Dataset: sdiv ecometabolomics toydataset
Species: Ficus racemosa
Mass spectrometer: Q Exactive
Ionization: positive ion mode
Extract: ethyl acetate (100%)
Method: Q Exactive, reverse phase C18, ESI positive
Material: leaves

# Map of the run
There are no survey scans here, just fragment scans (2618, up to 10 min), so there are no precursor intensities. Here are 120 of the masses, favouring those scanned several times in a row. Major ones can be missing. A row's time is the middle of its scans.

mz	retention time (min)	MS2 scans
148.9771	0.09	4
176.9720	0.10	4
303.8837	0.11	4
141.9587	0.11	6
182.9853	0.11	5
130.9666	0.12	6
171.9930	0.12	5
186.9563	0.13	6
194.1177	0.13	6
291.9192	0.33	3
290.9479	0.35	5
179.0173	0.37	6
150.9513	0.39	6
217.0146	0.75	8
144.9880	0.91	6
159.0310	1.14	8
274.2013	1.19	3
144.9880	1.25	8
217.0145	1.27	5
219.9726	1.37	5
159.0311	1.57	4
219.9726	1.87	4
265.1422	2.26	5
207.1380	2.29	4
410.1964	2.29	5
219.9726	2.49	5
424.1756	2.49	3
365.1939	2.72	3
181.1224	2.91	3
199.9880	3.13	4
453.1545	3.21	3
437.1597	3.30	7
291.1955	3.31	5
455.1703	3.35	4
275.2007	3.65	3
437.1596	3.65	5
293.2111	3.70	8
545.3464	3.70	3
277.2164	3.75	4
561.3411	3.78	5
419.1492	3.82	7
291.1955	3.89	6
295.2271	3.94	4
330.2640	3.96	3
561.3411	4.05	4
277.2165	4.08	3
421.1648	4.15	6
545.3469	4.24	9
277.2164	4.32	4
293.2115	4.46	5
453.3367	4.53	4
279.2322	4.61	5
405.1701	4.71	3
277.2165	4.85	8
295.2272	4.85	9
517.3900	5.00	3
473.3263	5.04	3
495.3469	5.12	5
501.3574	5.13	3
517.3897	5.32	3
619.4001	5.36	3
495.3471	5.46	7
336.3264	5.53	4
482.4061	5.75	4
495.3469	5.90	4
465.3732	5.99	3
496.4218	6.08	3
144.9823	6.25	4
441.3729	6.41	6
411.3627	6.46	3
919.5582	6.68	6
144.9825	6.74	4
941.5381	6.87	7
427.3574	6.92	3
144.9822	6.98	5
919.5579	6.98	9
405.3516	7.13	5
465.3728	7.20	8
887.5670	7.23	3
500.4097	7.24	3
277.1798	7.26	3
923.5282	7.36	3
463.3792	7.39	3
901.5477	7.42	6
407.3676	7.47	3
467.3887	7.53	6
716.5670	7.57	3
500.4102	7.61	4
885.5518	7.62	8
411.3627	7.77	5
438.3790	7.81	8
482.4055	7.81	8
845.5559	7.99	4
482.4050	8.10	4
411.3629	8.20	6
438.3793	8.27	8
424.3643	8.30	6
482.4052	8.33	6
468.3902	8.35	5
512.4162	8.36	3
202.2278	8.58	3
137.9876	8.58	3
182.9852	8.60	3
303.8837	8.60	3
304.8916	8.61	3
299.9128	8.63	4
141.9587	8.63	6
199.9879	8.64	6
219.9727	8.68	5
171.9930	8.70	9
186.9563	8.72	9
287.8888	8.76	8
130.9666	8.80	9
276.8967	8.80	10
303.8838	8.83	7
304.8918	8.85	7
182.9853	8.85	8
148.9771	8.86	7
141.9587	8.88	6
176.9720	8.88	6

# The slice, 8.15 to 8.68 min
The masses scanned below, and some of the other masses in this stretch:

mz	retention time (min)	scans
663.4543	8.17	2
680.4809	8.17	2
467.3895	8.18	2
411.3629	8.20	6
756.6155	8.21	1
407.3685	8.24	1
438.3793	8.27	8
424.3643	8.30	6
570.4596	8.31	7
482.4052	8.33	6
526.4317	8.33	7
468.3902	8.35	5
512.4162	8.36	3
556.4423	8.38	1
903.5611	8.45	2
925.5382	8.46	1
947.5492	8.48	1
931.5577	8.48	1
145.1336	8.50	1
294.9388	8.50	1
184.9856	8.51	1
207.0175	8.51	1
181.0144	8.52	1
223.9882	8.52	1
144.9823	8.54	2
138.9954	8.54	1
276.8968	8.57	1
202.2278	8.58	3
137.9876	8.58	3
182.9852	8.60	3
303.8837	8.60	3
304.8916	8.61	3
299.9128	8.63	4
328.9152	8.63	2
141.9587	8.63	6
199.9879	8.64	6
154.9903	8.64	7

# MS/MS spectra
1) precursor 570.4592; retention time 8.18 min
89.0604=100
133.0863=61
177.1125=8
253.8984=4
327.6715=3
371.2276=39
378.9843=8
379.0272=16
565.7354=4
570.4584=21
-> Ion C29H64NO9+, likely [M+NH4]+ of C29H60O9; structure open. Likely class: Organooxygen compounds.
Candidates for C29H60O9 [M+NH4]+, with the chance of each: 0.26 CCCCCCCCCCCC(C)OCCOCCOCCOCCOCCOCCOCCOCCO; 0.14 CCCCCCCCCCCCCOCCOCCOCCOCCOCCOCCOCCOCCO; 0.04 CCCCCCCCCCC(CC)OCCOCCOCCOCCOCCOCCOCCOCCO (in silico); 0.03 CCCCCCC(CCCCCC)OCCOCCOCCOCCOCCOCCOCCOCCO (in silico); 0.53 other

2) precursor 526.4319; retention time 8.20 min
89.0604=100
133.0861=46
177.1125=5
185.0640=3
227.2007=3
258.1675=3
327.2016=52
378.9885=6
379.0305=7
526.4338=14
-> Ion C27H60NO8+, likely [M+NH4]+ of C27H56O8; structure open. Likely class: Organooxygen compounds.
Candidates for C27H56O8 [M+NH4]+, with the chance of each: 0.19 CCCCCCCCCCCCCOCCOCCOCCOCCOCCOCCOCCO; 0.10 CCCCCCCCCCCC(C)OCCOCCOCCOCCOCCOCCOCCO (in silico); 0.71 other

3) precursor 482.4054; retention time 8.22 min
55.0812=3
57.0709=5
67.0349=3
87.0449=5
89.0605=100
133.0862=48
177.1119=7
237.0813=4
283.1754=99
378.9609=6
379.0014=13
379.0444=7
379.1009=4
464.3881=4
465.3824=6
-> Ion C25H56NO7+, likely [M+NH4]+ of C25H52O7; structure open. Likely class: Organooxygen compounds.
Candidates for C25H52O7 [M+NH4]+, with the chance of each: 0.28 CCCCCCCCCCCCCOCCOCCOCCOCCOCCOCCO; 0.06 CCCCCCCCCCCC(C)OCCOCCOCCOCCOCCOCCO (in silico); 0.66 other

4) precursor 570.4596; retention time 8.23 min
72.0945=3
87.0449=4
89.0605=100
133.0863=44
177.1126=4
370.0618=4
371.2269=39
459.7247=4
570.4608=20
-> Ion C29H64NO9+, likely [M+NH4]+ of C29H60O9; structure open. Likely class: Organooxygen compounds.
Candidates for C29H60O9 [M+NH4]+, with the chance of each: 0.26 CCCCCCCCCCCC(C)OCCOCCOCCOCCOCCOCCOCCOCCO; 0.14 CCCCCCCCCCCCCOCCOCCOCCOCCOCCOCCOCCOCCO; 0.04 CCCCCCCCCCC(CC)OCCOCCOCCOCCOCCOCCOCCOCCO (in silico); 0.03 CCCCCCC(CCCCCC)OCCOCCOCCOCCOCCOCCOCCOCCO (in silico); 0.53 other

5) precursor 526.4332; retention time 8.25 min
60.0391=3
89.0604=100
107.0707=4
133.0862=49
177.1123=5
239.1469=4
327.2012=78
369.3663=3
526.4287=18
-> Ion C27H60NO8+, likely [M+NH4]+ of C27H56O8; structure open. Likely class: Organooxygen compounds.
Candidates for C27H56O8 [M+NH4]+, with the chance of each: 0.19 CCCCCCCCCCCCCOCCOCCOCCOCCOCCOCCOCCO; 0.10 CCCCCCCCCCCC(C)OCCOCCOCCOCCOCCOCCOCCO (in silico); 0.71 other

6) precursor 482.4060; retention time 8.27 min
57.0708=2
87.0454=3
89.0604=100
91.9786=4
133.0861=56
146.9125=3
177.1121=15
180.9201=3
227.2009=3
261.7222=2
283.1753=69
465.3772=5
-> Ion C25H56NO7+, likely [M+NH4]+ of C25H52O7; structure open.
Candidates for C25H52O7 [M+NH4]+, with the chance of each: 0.28 CCCCCCCCCCCCCOCCOCCOCCOCCOCCOCCO; 0.06 CCCCCCCCCCCC(C)OCCOCCOCCOCCOCCOCCO (in silico); 0.66 other

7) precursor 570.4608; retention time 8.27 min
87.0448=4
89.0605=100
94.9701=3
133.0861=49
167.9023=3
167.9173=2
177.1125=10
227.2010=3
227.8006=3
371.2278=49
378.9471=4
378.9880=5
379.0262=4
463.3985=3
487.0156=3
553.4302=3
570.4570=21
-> Ion C29H64NO9+, likely [M+NH4]+ of C29H60O9; structure open. Likely class: Organooxygen compounds.
Candidates for C29H60O9 [M+NH4]+, with the chance of each: 0.26 CCCCCCCCCCCC(C)OCCOCCOCCOCCOCCOCCOCCOCCO; 0.14 CCCCCCCCCCCCCOCCOCCOCCOCCOCCOCCOCCOCCO; 0.04 CCCCCCCCCCC(CC)OCCOCCOCCOCCOCCOCCOCCOCCO (in silico); 0.03 CCCCCCC(CCCCCC)OCCOCCOCCOCCOCCOCCOCCOCCO (in silico); 0.53 other

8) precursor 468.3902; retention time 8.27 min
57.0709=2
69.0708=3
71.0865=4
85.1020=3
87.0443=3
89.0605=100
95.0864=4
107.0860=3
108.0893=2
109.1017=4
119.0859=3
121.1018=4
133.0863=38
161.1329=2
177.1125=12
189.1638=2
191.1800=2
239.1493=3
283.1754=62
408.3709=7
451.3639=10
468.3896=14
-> Ion C24H54NO7+, likely [M+NH4]+ of C24H50O7; structure open. Likely class: Organooxygen compounds.
Candidates for C24H50O7 [M+NH4]+, with the chance of each: 0.25 Hexaethylene glycol monododecyl ether, CCCCCCCCCCCCOCCOCCOCCOCCOCCOCCO; 0.05 CCCCCCCCCCC(C)OCCOCCOCCOCCOCCOCCO (in silico); 0.70 other

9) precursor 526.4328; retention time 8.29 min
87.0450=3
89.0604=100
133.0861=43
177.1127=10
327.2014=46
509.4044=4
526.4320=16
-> Ion C27H60NO8+, likely [M+NH4]+ of C27H56O8; structure open.
Candidates for C27H56O8 [M+NH4]+, with the chance of each: 0.19 CCCCCCCCCCCCCOCCOCCOCCOCCOCCOCCOCCO; 0.10 CCCCCCCCCCCC(C)OCCOCCOCCOCCOCCOCCOCCO (in silico); 0.71 other

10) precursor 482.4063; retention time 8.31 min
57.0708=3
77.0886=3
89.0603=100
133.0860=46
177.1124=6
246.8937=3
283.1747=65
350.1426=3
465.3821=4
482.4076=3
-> Ion C25H56NO7+, likely [M+NH4]+ of C25H52O7; structure open.
Candidates for C25H52O7 [M+NH4]+, with the chance of each: 0.28 CCCCCCCCCCCCCOCCOCCOCCOCCOCCOCCO; 0.06 CCCCCCCCCCCC(C)OCCOCCOCCOCCOCCOCCO (in silico); 0.66 other

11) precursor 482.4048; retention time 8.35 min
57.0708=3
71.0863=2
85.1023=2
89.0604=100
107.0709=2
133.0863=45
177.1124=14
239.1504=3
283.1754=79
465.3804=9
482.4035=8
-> Ion C25H56NO7+, likely [M+NH4]+ of C25H52O7; structure open. Likely class: Organooxygen compounds.
Candidates for C25H52O7 [M+NH4]+, with the chance of each: 0.28 CCCCCCCCCCCCCOCCOCCOCCOCCOCCOCCO; 0.06 CCCCCCCCCCCC(C)OCCOCCOCCOCCOCCOCCO (in silico); 0.66 other

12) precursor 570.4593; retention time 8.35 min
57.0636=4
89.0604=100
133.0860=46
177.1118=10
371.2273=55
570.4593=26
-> Ion C29H64NO9+, likely [M+NH4]+ of C29H60O9; structure open. Likely class: Organooxygen compounds.
Candidates for C29H60O9 [M+NH4]+, with the chance of each: 0.26 CCCCCCCCCCCC(C)OCCOCCOCCOCCOCCOCCOCCOCCO; 0.14 CCCCCCCCCCCCCOCCOCCOCCOCCOCCOCCOCCOCCO; 0.04 CCCCCCCCCCC(CC)OCCOCCOCCOCCOCCOCCOCCOCCO (in silico); 0.03 CCCCCCC(CCCCCC)OCCOCCOCCOCCOCCOCCOCCOCCO (in silico); 0.53 other

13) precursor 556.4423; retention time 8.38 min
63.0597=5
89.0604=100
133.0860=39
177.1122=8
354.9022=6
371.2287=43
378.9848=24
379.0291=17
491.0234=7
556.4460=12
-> [M+NH4]+ of C28H58O9; a weak lead is Octaethylene glycol monododecyl ether, CCCCCCCCCCCCOCCOCCOCCOCCOCCOCCOCCOCCO or something close to it. Likely class: Organooxygen compounds.
Candidates for C28H58O9 [M+NH4]+, with the chance of each: 0.42 Octaethylene glycol monododecyl ether, CCCCCCCCCCCCOCCOCCOCCOCCOCCOCCOCCOCCO; 0.58 other

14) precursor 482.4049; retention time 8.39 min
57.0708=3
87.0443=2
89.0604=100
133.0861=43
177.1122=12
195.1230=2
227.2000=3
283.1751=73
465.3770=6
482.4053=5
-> Ion C25H56NO7+, likely [M+NH4]+ of C25H52O7; structure open.
Candidates for C25H52O7 [M+NH4]+, with the chance of each: 0.28 CCCCCCCCCCCCCOCCOCCOCCOCCOCCOCCO; 0.06 CCCCCCCCCCCC(C)OCCOCCOCCOCCOCCOCCO (in silico); 0.66 other

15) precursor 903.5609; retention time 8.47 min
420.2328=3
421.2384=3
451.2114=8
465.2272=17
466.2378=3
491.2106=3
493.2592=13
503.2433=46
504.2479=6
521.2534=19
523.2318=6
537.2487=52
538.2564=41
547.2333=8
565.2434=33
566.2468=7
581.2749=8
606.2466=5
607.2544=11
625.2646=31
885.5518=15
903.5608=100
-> Losses from the precursor: H2O to 885.5518. No formula scored well. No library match.

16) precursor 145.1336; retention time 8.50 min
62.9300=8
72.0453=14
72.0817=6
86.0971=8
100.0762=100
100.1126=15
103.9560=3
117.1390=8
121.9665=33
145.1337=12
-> Losses from the precursor: CH3NO to 100.1126, C2H7N to 100.0762. Ion C7H17N2O+, likely [M+H]+ of C7H16N2O; structure open.

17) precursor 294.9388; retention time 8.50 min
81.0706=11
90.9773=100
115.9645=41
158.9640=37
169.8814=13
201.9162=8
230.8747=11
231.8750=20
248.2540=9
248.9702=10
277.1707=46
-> Likely salt cluster ion.

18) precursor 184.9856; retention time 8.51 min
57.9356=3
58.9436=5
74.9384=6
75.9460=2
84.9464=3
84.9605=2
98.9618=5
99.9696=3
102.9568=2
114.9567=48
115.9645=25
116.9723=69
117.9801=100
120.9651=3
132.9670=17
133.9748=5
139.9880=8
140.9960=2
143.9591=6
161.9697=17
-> Likely inorganic or metal-containing ion.

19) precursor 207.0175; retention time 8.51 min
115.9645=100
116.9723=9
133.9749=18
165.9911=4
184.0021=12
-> Likely inorganic or metal-containing ion.

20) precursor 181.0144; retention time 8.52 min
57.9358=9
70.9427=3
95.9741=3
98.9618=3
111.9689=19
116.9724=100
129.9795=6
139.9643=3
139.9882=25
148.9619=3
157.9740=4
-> Likely inorganic or metal-containing ion.

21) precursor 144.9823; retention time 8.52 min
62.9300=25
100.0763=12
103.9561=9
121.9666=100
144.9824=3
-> Likely inorganic or metal-containing ion. A better scan would help confirm this.

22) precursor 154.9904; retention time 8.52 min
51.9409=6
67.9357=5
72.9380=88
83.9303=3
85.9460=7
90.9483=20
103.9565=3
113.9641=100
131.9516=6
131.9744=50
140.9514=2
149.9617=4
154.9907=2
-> Likely inorganic or metal-containing ion.

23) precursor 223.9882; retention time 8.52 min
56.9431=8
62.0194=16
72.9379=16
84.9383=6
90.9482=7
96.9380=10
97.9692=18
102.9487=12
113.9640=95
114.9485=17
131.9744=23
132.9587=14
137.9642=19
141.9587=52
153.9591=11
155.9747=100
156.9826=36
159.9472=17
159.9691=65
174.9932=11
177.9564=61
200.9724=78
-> Likely inorganic or metal-containing ion.

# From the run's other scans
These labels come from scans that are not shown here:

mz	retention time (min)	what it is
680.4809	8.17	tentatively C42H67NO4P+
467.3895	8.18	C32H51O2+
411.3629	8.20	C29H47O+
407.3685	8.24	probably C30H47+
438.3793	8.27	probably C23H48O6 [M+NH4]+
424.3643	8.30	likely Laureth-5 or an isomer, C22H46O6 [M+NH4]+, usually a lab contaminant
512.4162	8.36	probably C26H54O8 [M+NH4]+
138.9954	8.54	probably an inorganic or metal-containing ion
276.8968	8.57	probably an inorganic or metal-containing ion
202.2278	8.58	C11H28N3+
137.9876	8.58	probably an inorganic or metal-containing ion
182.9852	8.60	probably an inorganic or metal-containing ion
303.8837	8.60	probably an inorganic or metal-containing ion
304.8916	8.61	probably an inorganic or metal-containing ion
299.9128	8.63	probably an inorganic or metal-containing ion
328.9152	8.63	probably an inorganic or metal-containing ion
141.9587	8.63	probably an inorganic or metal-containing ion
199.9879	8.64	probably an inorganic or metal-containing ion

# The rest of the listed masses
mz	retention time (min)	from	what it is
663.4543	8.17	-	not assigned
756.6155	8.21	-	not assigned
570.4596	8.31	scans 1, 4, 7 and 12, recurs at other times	probably C29H60O9 [M+NH4]+ (perhaps background, or a peak's tail)
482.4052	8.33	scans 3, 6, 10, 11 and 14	probably C25H52O7 [M+NH4]+
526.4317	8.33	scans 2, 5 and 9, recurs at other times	probably C27H56O8 [M+NH4]+ (perhaps background, or a peak's tail)
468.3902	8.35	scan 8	probably C24H50O7 [M+NH4]+
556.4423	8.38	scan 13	tentatively Octaethylene glycol monododecyl ether or an isomer, C28H58O9 [M+NH4]+, usually a lab contaminant
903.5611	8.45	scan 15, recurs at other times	not assigned (perhaps background, or a peak's tail)
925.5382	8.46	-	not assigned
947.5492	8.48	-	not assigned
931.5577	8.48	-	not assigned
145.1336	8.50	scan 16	probably C7H16N2O [M+H]+
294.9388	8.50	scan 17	probably a salt cluster ion
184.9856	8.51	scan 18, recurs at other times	probably an inorganic or metal-containing ion (perhaps background, or a peak's tail)
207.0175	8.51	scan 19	probably an inorganic or metal-containing ion
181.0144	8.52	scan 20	probably an inorganic or metal-containing ion
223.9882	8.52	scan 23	probably an inorganic or metal-containing ion
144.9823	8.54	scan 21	probably an inorganic or metal-containing ion
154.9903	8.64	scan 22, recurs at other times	probably an inorganic or metal-containing ion (perhaps background, or a peak's tail)